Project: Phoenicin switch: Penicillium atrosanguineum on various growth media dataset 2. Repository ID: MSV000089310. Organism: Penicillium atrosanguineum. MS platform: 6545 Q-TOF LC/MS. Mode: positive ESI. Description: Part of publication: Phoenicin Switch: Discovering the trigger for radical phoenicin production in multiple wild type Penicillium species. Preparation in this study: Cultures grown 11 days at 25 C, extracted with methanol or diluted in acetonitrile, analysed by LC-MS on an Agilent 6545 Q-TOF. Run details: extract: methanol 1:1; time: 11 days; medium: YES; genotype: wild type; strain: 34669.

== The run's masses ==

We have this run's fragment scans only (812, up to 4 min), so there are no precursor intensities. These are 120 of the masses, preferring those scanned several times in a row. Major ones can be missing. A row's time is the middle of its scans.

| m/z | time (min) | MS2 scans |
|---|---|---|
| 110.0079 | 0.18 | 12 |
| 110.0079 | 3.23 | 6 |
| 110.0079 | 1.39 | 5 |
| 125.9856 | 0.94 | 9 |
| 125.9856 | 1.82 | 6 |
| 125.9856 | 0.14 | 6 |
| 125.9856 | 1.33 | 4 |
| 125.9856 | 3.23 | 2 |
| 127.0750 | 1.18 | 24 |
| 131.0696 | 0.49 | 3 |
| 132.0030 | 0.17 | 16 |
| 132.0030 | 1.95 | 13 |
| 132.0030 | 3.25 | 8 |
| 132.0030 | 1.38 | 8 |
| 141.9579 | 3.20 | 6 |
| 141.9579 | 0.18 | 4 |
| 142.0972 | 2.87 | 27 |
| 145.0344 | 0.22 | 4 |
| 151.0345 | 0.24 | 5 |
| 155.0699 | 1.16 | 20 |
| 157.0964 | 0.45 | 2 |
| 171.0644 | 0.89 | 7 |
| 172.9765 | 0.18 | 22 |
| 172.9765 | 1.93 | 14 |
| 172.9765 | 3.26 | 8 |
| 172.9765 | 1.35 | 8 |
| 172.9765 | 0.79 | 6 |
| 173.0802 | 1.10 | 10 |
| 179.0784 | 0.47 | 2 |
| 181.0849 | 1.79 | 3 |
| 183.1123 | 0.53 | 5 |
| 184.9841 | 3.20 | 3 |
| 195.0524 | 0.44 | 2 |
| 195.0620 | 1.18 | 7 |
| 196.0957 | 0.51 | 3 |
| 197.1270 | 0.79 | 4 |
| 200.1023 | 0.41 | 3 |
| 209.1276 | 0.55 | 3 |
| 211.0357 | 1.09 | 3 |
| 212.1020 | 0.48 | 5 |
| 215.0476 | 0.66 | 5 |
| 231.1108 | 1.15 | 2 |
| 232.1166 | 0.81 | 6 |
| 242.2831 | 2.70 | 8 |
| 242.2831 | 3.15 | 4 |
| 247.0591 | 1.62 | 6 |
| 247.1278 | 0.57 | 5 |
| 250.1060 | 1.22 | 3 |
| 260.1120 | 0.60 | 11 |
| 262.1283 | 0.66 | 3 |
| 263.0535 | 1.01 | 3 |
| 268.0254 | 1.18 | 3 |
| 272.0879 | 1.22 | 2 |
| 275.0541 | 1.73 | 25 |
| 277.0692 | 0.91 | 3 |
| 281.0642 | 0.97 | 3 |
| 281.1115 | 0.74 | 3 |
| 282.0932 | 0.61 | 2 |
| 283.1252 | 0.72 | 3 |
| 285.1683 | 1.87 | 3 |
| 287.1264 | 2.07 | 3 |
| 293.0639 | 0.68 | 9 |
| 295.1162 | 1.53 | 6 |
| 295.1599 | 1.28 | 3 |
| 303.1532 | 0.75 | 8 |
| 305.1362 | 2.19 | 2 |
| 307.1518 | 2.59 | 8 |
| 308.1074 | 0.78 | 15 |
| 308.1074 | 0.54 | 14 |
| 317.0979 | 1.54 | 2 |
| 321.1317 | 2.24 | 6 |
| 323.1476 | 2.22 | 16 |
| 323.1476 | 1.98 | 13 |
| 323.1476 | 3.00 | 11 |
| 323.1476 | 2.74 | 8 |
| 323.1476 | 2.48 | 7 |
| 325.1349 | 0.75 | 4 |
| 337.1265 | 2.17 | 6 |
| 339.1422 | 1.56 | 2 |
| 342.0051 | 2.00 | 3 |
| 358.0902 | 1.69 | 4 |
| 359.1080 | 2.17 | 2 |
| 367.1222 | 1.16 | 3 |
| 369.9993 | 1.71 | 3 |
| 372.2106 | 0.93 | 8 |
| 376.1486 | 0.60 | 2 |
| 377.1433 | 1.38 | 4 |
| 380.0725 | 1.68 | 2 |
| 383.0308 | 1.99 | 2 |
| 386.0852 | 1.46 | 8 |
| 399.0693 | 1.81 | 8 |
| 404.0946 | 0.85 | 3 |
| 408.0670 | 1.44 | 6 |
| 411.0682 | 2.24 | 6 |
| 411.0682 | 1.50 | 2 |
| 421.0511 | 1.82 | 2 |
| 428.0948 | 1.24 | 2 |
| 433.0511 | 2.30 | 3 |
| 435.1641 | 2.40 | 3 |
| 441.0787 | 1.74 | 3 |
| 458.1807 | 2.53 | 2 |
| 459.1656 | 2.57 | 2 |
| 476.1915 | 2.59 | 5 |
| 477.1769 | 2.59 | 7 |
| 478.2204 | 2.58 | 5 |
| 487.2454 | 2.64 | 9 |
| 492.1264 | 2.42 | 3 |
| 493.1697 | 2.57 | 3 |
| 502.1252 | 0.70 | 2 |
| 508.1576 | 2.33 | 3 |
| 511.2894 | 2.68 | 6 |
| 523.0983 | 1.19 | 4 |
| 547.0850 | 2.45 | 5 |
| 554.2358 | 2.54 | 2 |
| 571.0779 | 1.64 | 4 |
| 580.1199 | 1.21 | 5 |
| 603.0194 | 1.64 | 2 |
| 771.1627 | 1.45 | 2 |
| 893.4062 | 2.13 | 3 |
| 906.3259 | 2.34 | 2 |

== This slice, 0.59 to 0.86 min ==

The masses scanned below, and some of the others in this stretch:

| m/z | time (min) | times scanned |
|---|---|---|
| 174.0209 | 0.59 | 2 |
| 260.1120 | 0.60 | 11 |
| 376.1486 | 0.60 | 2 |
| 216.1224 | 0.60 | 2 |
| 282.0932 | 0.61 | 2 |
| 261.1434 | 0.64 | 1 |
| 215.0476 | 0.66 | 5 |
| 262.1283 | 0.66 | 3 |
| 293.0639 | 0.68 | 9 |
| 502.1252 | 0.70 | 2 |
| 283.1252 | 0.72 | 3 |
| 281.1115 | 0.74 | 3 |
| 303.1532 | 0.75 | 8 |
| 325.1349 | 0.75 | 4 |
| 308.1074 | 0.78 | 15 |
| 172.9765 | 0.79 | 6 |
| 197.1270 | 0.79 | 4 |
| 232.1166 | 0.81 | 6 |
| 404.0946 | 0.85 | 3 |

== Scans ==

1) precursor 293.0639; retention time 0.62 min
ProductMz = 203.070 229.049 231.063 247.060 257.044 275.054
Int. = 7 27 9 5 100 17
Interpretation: Ion C14H13O7+, likely [M+H]+ of C14H12O7; structure open. Estimated probability 0.99.
Peaks: 203.070 C12H11O3+ loss of C2H2O4 | 229.049 C13H9O4+ loss of CH2O2 + H2O | 231.063 C13H11O4+ loss of CH2O3 | 247.060 C13H11O5+ loss of CH2O2 | 257.044 C14H9O5+ loss of 2 H2O | 275.054 C14H11O6+ loss of H2O

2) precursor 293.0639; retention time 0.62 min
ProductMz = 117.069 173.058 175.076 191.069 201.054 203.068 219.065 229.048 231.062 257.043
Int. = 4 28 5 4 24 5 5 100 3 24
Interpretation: Ion C14H13O7+, likely [M+H]+ of C14H12O7; structure open. Estimated probability 0.98.
Peaks: 173.058 C11H9O2+ | 175.076 C11H11O2+ | 201.054 C12H9O3+ loss of C2H4O4 | 203.068 C12H11O3+ loss of C2H2O4 | 219.065 C12H11O4+ loss of C2H2O3 | 229.048 C13H9O4+ loss of CH2O2 + H2O | 257.043 C14H9O5+ loss of 2 H2O

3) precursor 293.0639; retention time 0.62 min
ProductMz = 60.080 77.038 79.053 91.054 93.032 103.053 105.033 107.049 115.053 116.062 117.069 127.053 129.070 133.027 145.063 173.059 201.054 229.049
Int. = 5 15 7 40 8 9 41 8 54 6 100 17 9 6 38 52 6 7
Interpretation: Ion C14H13O7+, likely [M+H]+ of C14H12O7; structure open. Estimated probability 0.96.
Peaks: 77.038 C6H5+ | 79.053 C6H7+ | 91.054 C7H7+ | 93.032 C6H5O+ | 103.053 C8H7+ | 105.033 C7H5O+ | 107.049 C7H7O+ | 115.053 C9H7+ | 117.069 C9H9+ | 127.053 C10H7+ | 129.070 C10H9+ | 133.027 C8H5O2+ | 145.063 C10H9O+ | 173.059 C11H9O2+ | 201.054 C12H9O3+ loss of C2H4O4 | 229.049 C13H9O4+ loss of CH2O2 + H2O

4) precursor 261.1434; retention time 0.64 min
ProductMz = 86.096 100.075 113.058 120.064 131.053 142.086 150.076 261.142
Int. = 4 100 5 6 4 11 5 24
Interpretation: Ion C11H21N2O5+, likely [M+H]+ of C11H20N2O5; structure open. Estimated probability 0.95.
Candidates for C11H20N2O5 [M+H]+, with the chance of each: 21% CC(=O)NCCCCC(=O)NC(C(=O)O)C(C)O (in silico) | 79% something else
Peaks: 100.075 C5H10NO+ | 113.058 C6H9O2+ | 120.064 C4H10NO3+ | 142.086 C7H12NO2+ | 150.076 C5H12NO4+ | 261.142 C11H21N2O5+ precursor

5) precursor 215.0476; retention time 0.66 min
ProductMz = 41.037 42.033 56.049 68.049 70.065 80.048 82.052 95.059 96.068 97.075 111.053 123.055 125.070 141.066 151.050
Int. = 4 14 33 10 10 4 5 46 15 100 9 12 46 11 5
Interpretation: Ion formula probably C8H11N2O3S+. Estimated probability 0.54.
Peaks: 42.033 C2H4N+ | 56.049 C3H6N+ | 68.049 C4H6N+ | 70.065 C4H8N+ | 95.059 C5H7N2+ | 97.075 C5H9N2+ | 111.053 C5H7N2O+ | 123.055 C6H7N2O+ loss of C2H4O2S | 125.070 C6H9N2O+ loss of C2H2O2S | 141.066 C6H9N2O2+ loss of C2H2OS | 151.050 C7H7N2O2+ loss of CH4OS

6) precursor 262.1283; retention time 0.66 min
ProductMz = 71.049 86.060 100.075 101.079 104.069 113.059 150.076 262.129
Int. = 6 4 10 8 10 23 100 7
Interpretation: Ion C11H20NO6+, likely [M+H]+ of C11H19NO6; structure open. A better scan would help confirm this. Estimated probability 0.82.
Peaks: 71.049 C4H7O+ | 86.060 C4H8NO+ | 100.075 C5H10NO+ | 104.069 C4H10NO2+ | 113.059 C6H9O2+ | 150.076 C5H12NO4+ | 262.129 C11H20NO6+ precursor

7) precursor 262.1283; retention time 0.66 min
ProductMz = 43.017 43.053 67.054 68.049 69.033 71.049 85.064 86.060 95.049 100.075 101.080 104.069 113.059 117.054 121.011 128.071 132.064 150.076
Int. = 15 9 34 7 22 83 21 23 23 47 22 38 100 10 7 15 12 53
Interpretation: Ion C11H20NO6+, likely [M+H]+ of C11H19NO6; structure open. Estimated probability 0.96.
Candidates for C11H19NO6 [M+H]+, with the chance of each: 16% CC(=CC(=O)N(O)CCCC(O)C(=O)O)CCO (in silico) | 84% something else
Peaks: 43.017 C2H3O+ | 43.053 C3H7+ | 67.054 C5H7+ | 68.049 C4H6N+ | 69.033 C4H5O+ | 71.049 C4H7O+ | 85.064 C5H9O+ | 86.060 C4H8NO+ | 95.049 C6H7O+ | 100.075 C5H10NO+ | 104.069 C4H10NO2+ | 113.059 C6H9O2+ | 117.054 C5H9O3+ | 128.071 C6H10NO2+ | 132.064 C5H10NO3+ | 150.076 C5H12NO4+

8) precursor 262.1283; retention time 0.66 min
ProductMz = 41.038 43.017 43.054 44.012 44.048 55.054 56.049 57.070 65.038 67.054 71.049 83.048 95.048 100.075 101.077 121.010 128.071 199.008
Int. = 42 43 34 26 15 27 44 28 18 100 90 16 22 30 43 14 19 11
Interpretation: Ion C11H20NO6+, likely [M+H]+ of C11H19NO6; structure open. Estimated probability 0.85.
Peaks: 41.038 C3H5+ | 43.017 C2H3O+ | 43.054 C3H7+ | 44.012 CH2NO+ | 44.048 C2H6N+ | 55.054 C4H7+ | 56.049 C3H6N+ | 57.070 C4H9+ | 65.038 C5H5+ | 67.054 C5H7+ | 71.049 C4H7O+ | 83.048 C5H7O+ | 95.048 C6H7O+ | 100.075 C5H10NO+ | 128.071 C6H10NO2+

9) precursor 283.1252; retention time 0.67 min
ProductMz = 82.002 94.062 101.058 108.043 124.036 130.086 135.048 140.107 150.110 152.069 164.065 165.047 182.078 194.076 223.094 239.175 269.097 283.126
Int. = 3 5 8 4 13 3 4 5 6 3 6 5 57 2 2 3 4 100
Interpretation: Comes out with scan 4, and together they fit one molecule, C11H20N2O5, as [M+H]+ there and [M+Na]+ here. So this ion is probably C11H20N2NaO5+.
Peaks: 94.062 C4H9NNa+ | 101.058 C5H9O2+ | 124.036 C4H7NNaO2+ | 130.086 C6H12NO2+ | 140.107 C8H14NO+ | 182.078 C7H13NNaO3+ | 283.126 C11H20N2NaO5+ precursor

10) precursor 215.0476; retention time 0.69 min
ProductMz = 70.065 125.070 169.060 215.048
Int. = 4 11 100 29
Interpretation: Ion formula probably C8H11N2O3S+. Estimated probability 0.80.
Peaks: 125.070 C6H9N2O+ loss of C2H2O2S | 169.060 C7H9N2O3+ loss of CH2S | 215.048 C8H11N2O3S+ precursor

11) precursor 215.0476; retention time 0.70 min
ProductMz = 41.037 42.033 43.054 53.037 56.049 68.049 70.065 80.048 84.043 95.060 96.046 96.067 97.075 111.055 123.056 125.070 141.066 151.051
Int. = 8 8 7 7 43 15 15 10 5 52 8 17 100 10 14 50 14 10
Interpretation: Ion formula probably C8H11N2O3S+. Estimated probability 0.54.
Peaks: 41.037 C3H5+ | 42.033 C2H4N+ | 43.054 C3H7+ | 53.037 C4H5+ | 56.049 C3H6N+ | 68.049 C4H6N+ | 70.065 C4H8N+ | 80.048 C5H6N+ | 84.043 C4H6NO+ | 95.060 C5H7N2+ | 96.046 C5H6NO+ | 97.075 C5H9N2+ | 111.055 C5H7N2O+ | 123.056 C6H7N2O+ loss of C2H4O2S | 125.070 C6H9N2O+ loss of C2H2O2S | 141.066 C6H9N2O2+ loss of C2H2OS

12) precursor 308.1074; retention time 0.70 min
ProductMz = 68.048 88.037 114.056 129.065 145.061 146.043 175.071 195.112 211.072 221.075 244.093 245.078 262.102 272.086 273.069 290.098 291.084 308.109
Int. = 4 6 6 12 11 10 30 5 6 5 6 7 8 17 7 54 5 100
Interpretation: Likely Aspergillomarasmine A, NC(CNC(CNC(CC(=O)O)C(=O)O)C(=O)O)C(=O)O (C10H17N3O8, [M+H]+). Estimated probability 0.70. Likely class: Carboxylic acids and derivatives.
Candidates for C10H17N3O8 [M+H]+, with the chance of each: 70% Aspergillomarasmine A, NC(CNC(CNC(CC(=O)O)C(=O)O)C(=O)O)C(=O)O | 30% something else
Peaks: 68.048 C4H6N+ | 88.037 C3H6NO2+ | 114.056 C5H8NO2+ | 129.065 C5H9N2O2+ | 145.061 C5H9N2O3+ | 146.043 C5H8NO4+ (*CNC(CC(=O)O)C(=O)O) | 175.071 C6H11N2O4+ (*CC(NCC(N)C(=O)O)C(=O)O) | 211.072 C9H11N2O4+ | 221.075 C7H13N2O6+ (*NC(CNC(CC(=O)O)C(=O)O)C(=O)O) | 244.093 C9H14N3O5+ loss of CH2O2 + H2O | 245.078 C9H13N2O6+ loss of CH5NO2 | 262.102 C9H16N3O6+ loss of CH2O2 | 272.086 C10H14N3O6+ loss of 2 H2O | 273.069 C10H13N2O7+ loss of H2O + NH3 | 290.098 C10H16N3O7+ loss of H2O | 291.084 C10H15N2O8+ loss of NH3 | 308.109 C10H18N3O8+ precursor

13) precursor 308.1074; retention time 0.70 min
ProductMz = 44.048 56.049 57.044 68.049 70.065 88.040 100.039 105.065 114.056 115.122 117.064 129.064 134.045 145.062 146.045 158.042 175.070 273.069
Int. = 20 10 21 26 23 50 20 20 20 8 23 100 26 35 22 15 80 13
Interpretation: Tentatively Aspergillomarasmine A, NC(CNC(CNC(CC(=O)O)C(=O)O)C(=O)O)C(=O)O (C10H17N3O8, [M+H]+). Estimated probability 0.58.
Candidates for C10H17N3O8 [M+H]+, with the chance of each: 58% Aspergillomarasmine A, NC(CNC(CNC(CC(=O)O)C(=O)O)C(=O)O)C(=O)O | 4% NC(CN(CC(=O)O)CC(=O)O)N(CC(=O)O)CC(=O)O | 38% something else
Peaks: 44.048 C2H6N+ | 56.049 C3H6N+ | 57.044 C2H5N2+ | 68.049 C4H6N+ | 70.065 C4H8N+ | 88.040 C3H6NO2+ | 100.039 C4H6NO2+ | 105.065 C3H9N2O2+ | 114.056 C5H8NO2+ | 115.122 C6H15N2+ | 117.064 C4H9N2O2+ | 129.064 C5H9N2O2+ | 134.045 C4H8NO4+ | 145.062 C5H9N2O3+ | 146.045 C5H8NO4+ | 175.070 C6H11N2O4+ | 273.069 C10H13N2O7+ loss of H2O + NH3

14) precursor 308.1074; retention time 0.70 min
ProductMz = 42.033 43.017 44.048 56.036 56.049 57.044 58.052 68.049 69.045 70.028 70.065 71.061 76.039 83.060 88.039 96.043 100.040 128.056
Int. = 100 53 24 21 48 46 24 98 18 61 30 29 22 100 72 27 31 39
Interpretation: Ion formula probably C13H19NNaO6+. This ion alone may not settle the call. Estimated probability 0.81.
Peaks: 42.033 C2H4N+ | 43.017 C2H3O+ | 44.048 C2H6N+ | 56.049 C3H6N+ | 68.049 C4H6N+ | 70.065 C4H8N+ | 76.039 C2H6NO2+ | 88.039 C3H6NO2+ | 100.040 C4H6NO2+

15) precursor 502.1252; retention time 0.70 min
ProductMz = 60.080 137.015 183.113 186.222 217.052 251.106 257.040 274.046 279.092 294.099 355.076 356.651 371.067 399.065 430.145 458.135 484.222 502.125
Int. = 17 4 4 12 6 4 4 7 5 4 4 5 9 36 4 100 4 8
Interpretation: Neutral losses: CO2 to 458.135. By mass alone: 60.080 C3H10N+. Tentative formulas, best first: C17H30NO12P2+ 0.15; C17H29NO14P+ 0.09.

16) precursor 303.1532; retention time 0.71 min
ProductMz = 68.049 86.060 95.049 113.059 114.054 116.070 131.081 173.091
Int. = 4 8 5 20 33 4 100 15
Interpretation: Tentatively CC(=O)NC(CCCN(O)C(=O)C=C(C)CCO)C(=O)O (C13H22N2O6, [M+H]+). Estimated probability 0.68.
Candidates for C13H22N2O6 [M+H]+, with the chance of each: 68% CC(=O)NC(CCCN(O)C(=O)C=C(C)CCO)C(=O)O | 32% something else
Peaks: 68.049 C4H6N+ | 86.060 C4H8NO+ | 95.049 C6H7O+ | 113.059 C6H9O2+ | 114.054 C5H8NO2+ | 131.081 C5H11N2O2+ | 173.091 C7H13N2O3+

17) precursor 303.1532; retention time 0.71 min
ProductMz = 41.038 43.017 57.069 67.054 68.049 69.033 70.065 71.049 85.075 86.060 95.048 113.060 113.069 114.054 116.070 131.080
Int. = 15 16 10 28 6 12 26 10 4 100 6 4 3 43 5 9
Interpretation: Tentatively CC(=O)NC(CCCN(O)C(=O)C=C(C)CCO)C(=O)O (C13H22N2O6, [M+H]+). A better scan would help confirm this. Estimated probability 0.62.
Candidates for C13H22N2O6 [M+H]+, with the chance of each: 62% CC(=O)NC(CCCN(O)C(=O)C=C(C)CCO)C(=O)O | 38% something else
Peaks: 41.038 C3H5+ | 43.017 C2H3O+ | 57.069 C4H9+ | 67.054 C5H7+ | 68.049 C4H6N+ | 69.033 C4H5O+ | 70.065 C4H8N+ | 71.049 C4H7O+ | 85.075 C4H9N2+ | 86.060 C4H8NO+ | 95.048 C6H7O+ | 114.054 C5H8NO2+ | 116.070 C5H10NO2+ | 131.080 C5H11N2O2+

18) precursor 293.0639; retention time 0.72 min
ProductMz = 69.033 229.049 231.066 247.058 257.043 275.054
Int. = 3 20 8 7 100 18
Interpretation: Ion C14H13O7+, likely [M+H]+ of C14H12O7; structure open. Estimated probability 0.99.
Peaks: 229.049 C13H9O4+ loss of CH2O2 + H2O | 231.066 C13H11O4+ loss of CH2O3 | 247.058 C13H11O5+ loss of CH2O2 | 257.043 C14H9O5+ loss of 2 H2O | 275.054 C14H11O6+ loss of H2O

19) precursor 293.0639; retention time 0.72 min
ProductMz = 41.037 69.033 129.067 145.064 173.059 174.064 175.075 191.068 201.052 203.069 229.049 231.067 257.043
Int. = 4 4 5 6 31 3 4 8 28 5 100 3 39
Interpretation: Ion C14H13O7+, likely [M+H]+ of C14H12O7; structure open. Estimated probability 0.97.
Peaks: 69.033 C4H5O+ | 145.064 C10H9O+ | 173.059 C11H9O2+ | 175.075 C11H11O2+ | 191.068 C11H11O3+ | 201.052 C12H9O3+ loss of C2H4O4 | 203.069 C12H11O3+ loss of C2H2O4 | 229.049 C13H9O4+ loss of CH2O2 + H2O | 257.043 C14H9O5+ loss of 2 H2O

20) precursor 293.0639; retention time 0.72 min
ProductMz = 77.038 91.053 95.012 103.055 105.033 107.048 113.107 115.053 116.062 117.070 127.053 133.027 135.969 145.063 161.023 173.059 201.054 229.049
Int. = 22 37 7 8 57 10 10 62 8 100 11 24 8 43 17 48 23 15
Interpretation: Ion C14H13O7+, likely [M+H]+ of C14H12O7; structure open. Estimated probability 0.95.
Peaks: 77.038 C6H5+ | 91.053 C7H7+ | 95.012 C5H3O2+ | 103.055 C8H7+ | 105.033 C7H5O+ | 107.048 C7H7O+ | 115.053 C9H7+ | 117.070 C9H9+ | 127.053 C10H7+ | 133.027 C8H5O2+ | 145.063 C10H9O+ | 161.023 C9H5O3+ | 173.059 C11H9O2+ | 201.054 C12H9O3+ loss of C2H4O4 | 229.049 C13H9O4+ loss of CH2O2 + H2O

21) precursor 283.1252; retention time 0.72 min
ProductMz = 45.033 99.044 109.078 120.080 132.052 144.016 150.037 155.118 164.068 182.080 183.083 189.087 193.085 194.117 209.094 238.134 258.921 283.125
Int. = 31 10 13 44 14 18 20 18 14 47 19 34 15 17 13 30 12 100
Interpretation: Appears at about the same time as scan 4, and together they fit one molecule, C11H20N2O5, as [M+H]+ there and [M+Na]+ here. The ion is then C11H20N2NaO5+.
Peaks: 45.033 C2H5O+ | 99.044 C5H7O2+ | 120.080 C8H10N+ | 155.118 C8H15N2O+ | 164.068 C7H11NNaO2+ | 209.094 C10H13N2O3+ | 283.125 C11H20N2NaO5+ precursor

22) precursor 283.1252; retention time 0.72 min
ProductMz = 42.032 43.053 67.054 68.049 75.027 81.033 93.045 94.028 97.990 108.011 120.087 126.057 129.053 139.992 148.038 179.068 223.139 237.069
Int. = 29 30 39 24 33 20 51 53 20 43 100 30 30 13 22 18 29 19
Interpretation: Appears at about the same time as scan 4, and together they fit one molecule, C11H20N2O5, as [M+H]+ there and [M+Na]+ here. So this ion is probably C11H20N2NaO5+.
Peaks: 42.032 C2H4N+ | 43.053 C3H7+ | 67.054 C5H7+ | 81.033 C5H5O+ | 93.045 C5H5N2+

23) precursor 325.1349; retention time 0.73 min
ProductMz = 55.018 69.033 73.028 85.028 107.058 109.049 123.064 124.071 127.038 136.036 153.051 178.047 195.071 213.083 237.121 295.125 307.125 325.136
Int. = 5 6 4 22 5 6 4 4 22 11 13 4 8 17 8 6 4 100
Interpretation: Comes out with scan 16, and together they fit one molecule, C13H22N2O6, as [M+H]+ there and [M+Na]+ here. Tentatively CC(=O)NC(CCCN(O)C(=O)C=C(C)CCO)C(=O)O (C13H22N2O6, [M+Na]+). A better scan would help confirm this. Estimated probability 0.66.
Candidates for C13H22N2O6 [M+Na]+, with the chance of each: 66% CC(=O)NC(CCCN(O)C(=O)C=C(C)CCO)C(=O)O | 34% something else
Peaks: 55.018 C3H3O+ | 73.028 C3H5O2+ | 107.058 C4H8N2Na+ | 109.049 C3H9O4+ | 123.064 C4H11O4+ | 124.071 C5H11NNaO+ | 127.038 C6H7O3+ | 136.036 C5H7NNaO2+ | 178.047 C7H9NNaO3+ | 213.083 C7H14N2NaO4+ | 295.125 C12H20N2NaO5+ loss of CH2O | 307.125 C13H20N2NaO5+ loss of H2O | 325.136 C13H22N2NaO6+ precursor

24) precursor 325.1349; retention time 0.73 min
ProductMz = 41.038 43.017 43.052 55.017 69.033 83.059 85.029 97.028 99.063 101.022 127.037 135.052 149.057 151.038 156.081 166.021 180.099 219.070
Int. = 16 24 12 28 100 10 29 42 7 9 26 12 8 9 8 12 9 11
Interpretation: Comes out with scan 16, and together they fit one molecule, C13H22N2O6, as [M+H]+ there and [M+Na]+ here. Tentatively CC(=O)NC(CCCN(O)C(=O)C=C(C)CCO)C(=O)O (C13H22N2O6, [M+Na]+). A better scan would help confirm this. Estimated probability 0.69.
Candidates for C13H22N2O6 [M+Na]+, with the chance of each: 69% CC(=O)NC(CCCN(O)C(=O)C=C(C)CCO)C(=O)O | 31% something else
Peaks: 41.038 C3H5+ | 43.017 C2H3O+ | 43.052 C3H7+ | 69.033 C4H5O+ | 85.029 C4H5O2+ | 135.052 C5H8N2NaO+ | 151.038 C8H7O3+ | 156.081 C11H10N+

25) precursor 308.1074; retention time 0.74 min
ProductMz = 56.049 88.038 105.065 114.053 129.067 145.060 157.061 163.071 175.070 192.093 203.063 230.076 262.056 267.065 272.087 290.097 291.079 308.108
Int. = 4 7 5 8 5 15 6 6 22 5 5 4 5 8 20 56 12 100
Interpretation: Likely Aspergillomarasmine A, NC(CNC(CNC(CC(=O)O)C(=O)O)C(=O)O)C(=O)O (C10H17N3O8, [M+H]+). Estimated probability 0.70. Likely class: Carboxylic acids and derivatives.
Candidates for C10H17N3O8 [M+H]+, with the chance of each: 70% Aspergillomarasmine A, NC(CNC(CNC(CC(=O)O)C(=O)O)C(=O)O)C(=O)O | 30% something else
Peaks: 56.049 C3H6N+ | 88.038 C3H6NO2+ | 105.065 C3H9N2O2+ | 114.053 C5H8NO2+ | 129.067 C5H9N2O2+ | 145.060 C5H9N2O3+ | 157.061 C6H9N2O3+ | 163.071 C5H11N2O4+ (*C(NCC(N)C(=O)O)C(=O)O) | 175.070 C6H11N2O4+ (*CC(NCC(N)C(=O)O)C(=O)O) | 203.063 C7H11N2O5+ | 230.076 C8H12N3O5+ loss of C2H6O3 | 262.056 C9H12NO8+ loss of CH6N2 | 272.087 C10H14N3O6+ loss of 2 H2O | 290.097 C10H16N3O7+ loss of H2O | 291.079 C10H15N2O8+ loss of NH3 | 308.108 C10H18N3O8+ precursor

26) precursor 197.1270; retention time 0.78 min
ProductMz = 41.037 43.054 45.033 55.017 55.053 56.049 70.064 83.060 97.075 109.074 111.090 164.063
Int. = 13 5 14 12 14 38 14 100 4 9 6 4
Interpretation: Ion C10H17N2O2+, likely [M+H]+ of C10H16N2O2; structure open. Estimated probability 0.96. Likely class: Carboxylic acids and derivatives.
Peaks: 41.037 C3H5+ | 43.054 C3H7+ | 45.033 C2H5O+ | 55.017 C3H3O+ | 55.053 C4H7+ | 56.049 C3H6N+ | 70.064 C4H8N+ | 83.060 C4H7N2+ | 109.074 C6H9N2+ loss of C4H8O2 | 111.090 C6H11N2+ loss of C4H6O2

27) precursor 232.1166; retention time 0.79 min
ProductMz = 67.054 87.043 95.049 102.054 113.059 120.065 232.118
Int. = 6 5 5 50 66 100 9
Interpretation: Ion C10H18NO5+, likely [M+H]+ of C10H17NO5; structure open. Estimated probability 0.94.
Candidates for C10H17NO5 [M+H]+, with the chance of each: 21% CC(=CC(=O)N(O)CCCC(=O)O)CCO (in silico) | 79% something else
Peaks: 67.054 C5H7+ | 87.043 C4H7O2+ | 95.049 C6H7O+ | 102.054 C4H8NO2+ | 113.059 C6H9O2+ | 120.065 C4H10NO3+ | 232.118 C10H18NO5+ precursor

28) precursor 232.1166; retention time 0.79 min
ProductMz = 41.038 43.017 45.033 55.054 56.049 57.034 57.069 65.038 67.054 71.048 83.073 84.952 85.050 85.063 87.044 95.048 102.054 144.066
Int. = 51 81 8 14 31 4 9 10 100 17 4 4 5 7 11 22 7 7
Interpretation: Ion C10H18NO5+, likely [M+H]+ of C10H17NO5; structure open. Estimated probability 0.96.
Candidates for C10H17NO5 [M+H]+, with the chance of each: 15% CC(=CC(=O)N(O)CCCC(=O)O)CCO (in silico) | 85% something else
Peaks: 41.038 C3H5+ | 43.017 C2H3O+ | 45.033 C2H5O+ | 55.054 C4H7+ | 56.049 C3H6N+ | 57.034 C3H5O+ | 57.069 C4H9+ | 65.038 C5H5+ | 67.054 C5H7+ | 71.048 C4H7O+ | 85.063 C5H9O+ | 87.044 C4H7O2+ | 95.048 C6H7O+ | 102.054 C4H8NO2+ | 144.066 C6H10NO3+ loss of C4H8O2

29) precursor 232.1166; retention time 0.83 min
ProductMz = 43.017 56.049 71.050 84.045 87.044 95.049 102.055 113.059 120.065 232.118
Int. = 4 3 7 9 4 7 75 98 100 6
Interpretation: Ion C10H18NO5+, likely [M+H]+ of C10H17NO5; structure open. Estimated probability 0.94.
Candidates for C10H17NO5 [M+H]+, with the chance of each: 21% CC(=CC(=O)N(O)CCCC(=O)O)CCO (in silico) | 79% something else
Peaks: 71.050 C4H7O+ | 84.045 C4H6NO+ | 87.044 C4H7O2+ | 95.049 C6H7O+ | 102.055 C4H8NO2+ | 113.059 C6H9O2+ | 120.065 C4H10NO3+ | 232.118 C10H18NO5+ precursor

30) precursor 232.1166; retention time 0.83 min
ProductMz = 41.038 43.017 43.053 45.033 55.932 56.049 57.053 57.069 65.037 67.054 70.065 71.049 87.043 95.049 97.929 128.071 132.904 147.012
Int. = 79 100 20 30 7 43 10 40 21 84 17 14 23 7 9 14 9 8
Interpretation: Ion C10H18NO5+, likely [M+H]+ of C10H17NO5; structure open. Estimated probability 0.93.
Candidates for C10H17NO5 [M+H]+, with the chance of each: 15% CC(=CC(=O)N(O)CCCC(=O)O)CCO (in silico) | 85% something else
Peaks: 41.038 C3H5+ | 43.017 C2H3O+ | 43.053 C3H7+ | 45.033 C2H5O+ | 56.049 C3H6N+ | 57.069 C4H9+ | 65.037 C5H5+ | 67.054 C5H7+ | 70.065 C4H8N+ | 71.049 C4H7O+ | 87.043 C4H7O2+ | 95.049 C6H7O+ | 128.071 C6H10NO2+

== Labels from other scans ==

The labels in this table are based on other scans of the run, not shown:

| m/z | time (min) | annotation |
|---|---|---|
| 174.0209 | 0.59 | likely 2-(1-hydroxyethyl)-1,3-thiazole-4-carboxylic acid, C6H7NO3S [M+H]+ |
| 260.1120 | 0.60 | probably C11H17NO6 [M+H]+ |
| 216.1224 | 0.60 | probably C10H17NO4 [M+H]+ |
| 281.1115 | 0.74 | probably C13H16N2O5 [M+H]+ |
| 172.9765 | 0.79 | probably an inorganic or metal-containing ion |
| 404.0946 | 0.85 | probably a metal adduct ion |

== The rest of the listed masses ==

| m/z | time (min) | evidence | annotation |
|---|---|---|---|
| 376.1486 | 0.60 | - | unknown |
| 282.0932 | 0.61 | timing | probably [M+Na]+ of the molecule that gives 260.1120 (C11H17NO6) |
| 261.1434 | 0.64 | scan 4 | probably C11H20N2O5 [M+H]+ |
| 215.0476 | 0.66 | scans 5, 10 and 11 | tentatively C8H11N2O3S+ |
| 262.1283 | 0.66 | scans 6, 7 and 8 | probably C11H19NO6 [M+H]+ |
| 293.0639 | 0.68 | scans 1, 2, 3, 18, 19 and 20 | probably C14H12O7 [M+H]+ |
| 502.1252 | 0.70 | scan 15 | unknown |
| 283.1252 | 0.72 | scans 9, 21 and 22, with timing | probably [M+Na]+ of the molecule that gives 261.1434 (C11H20N2O5) |
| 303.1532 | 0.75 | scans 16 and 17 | tentatively CC(=O)NC(CCCN(O)C(=O)C=C(C)CCO)C(=O)O, C13H22N2O6 [M+H]+ |
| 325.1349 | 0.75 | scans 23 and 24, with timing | probably [M+Na]+ of the molecule that gives 303.1532 (tentatively CC(=O)NC(CCCN(O)C(=O)C=C(C)CCO)C(=O)O) |
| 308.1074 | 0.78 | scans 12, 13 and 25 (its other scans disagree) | likely Aspergillomarasmine A, C10H17N3O8 [M+H]+ |
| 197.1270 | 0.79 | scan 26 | probably C10H16N2O2 [M+H]+ |
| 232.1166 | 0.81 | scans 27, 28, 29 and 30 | probably C10H17NO5 [M+H]+ |

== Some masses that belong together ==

- At 0.60 min, 2 masses probably come from one molecule, C11H17NO6: 260.1120 [M+H]+ and 282.0932 [M+Na]+.
- At 0.64 min, 2 masses probably come from one molecule, C11H20N2O5: 261.1434 [M+H]+ and 283.1252 [M+Na]+.
- At 0.75 min, 2 masses probably come from one molecule, tentatively CC(=O)NC(CCCN(O)C(=O)C=C(C)CCO)C(=O)O (C13H22N2O6): 303.1532 [M+H]+ and 325.1349 [M+Na]+.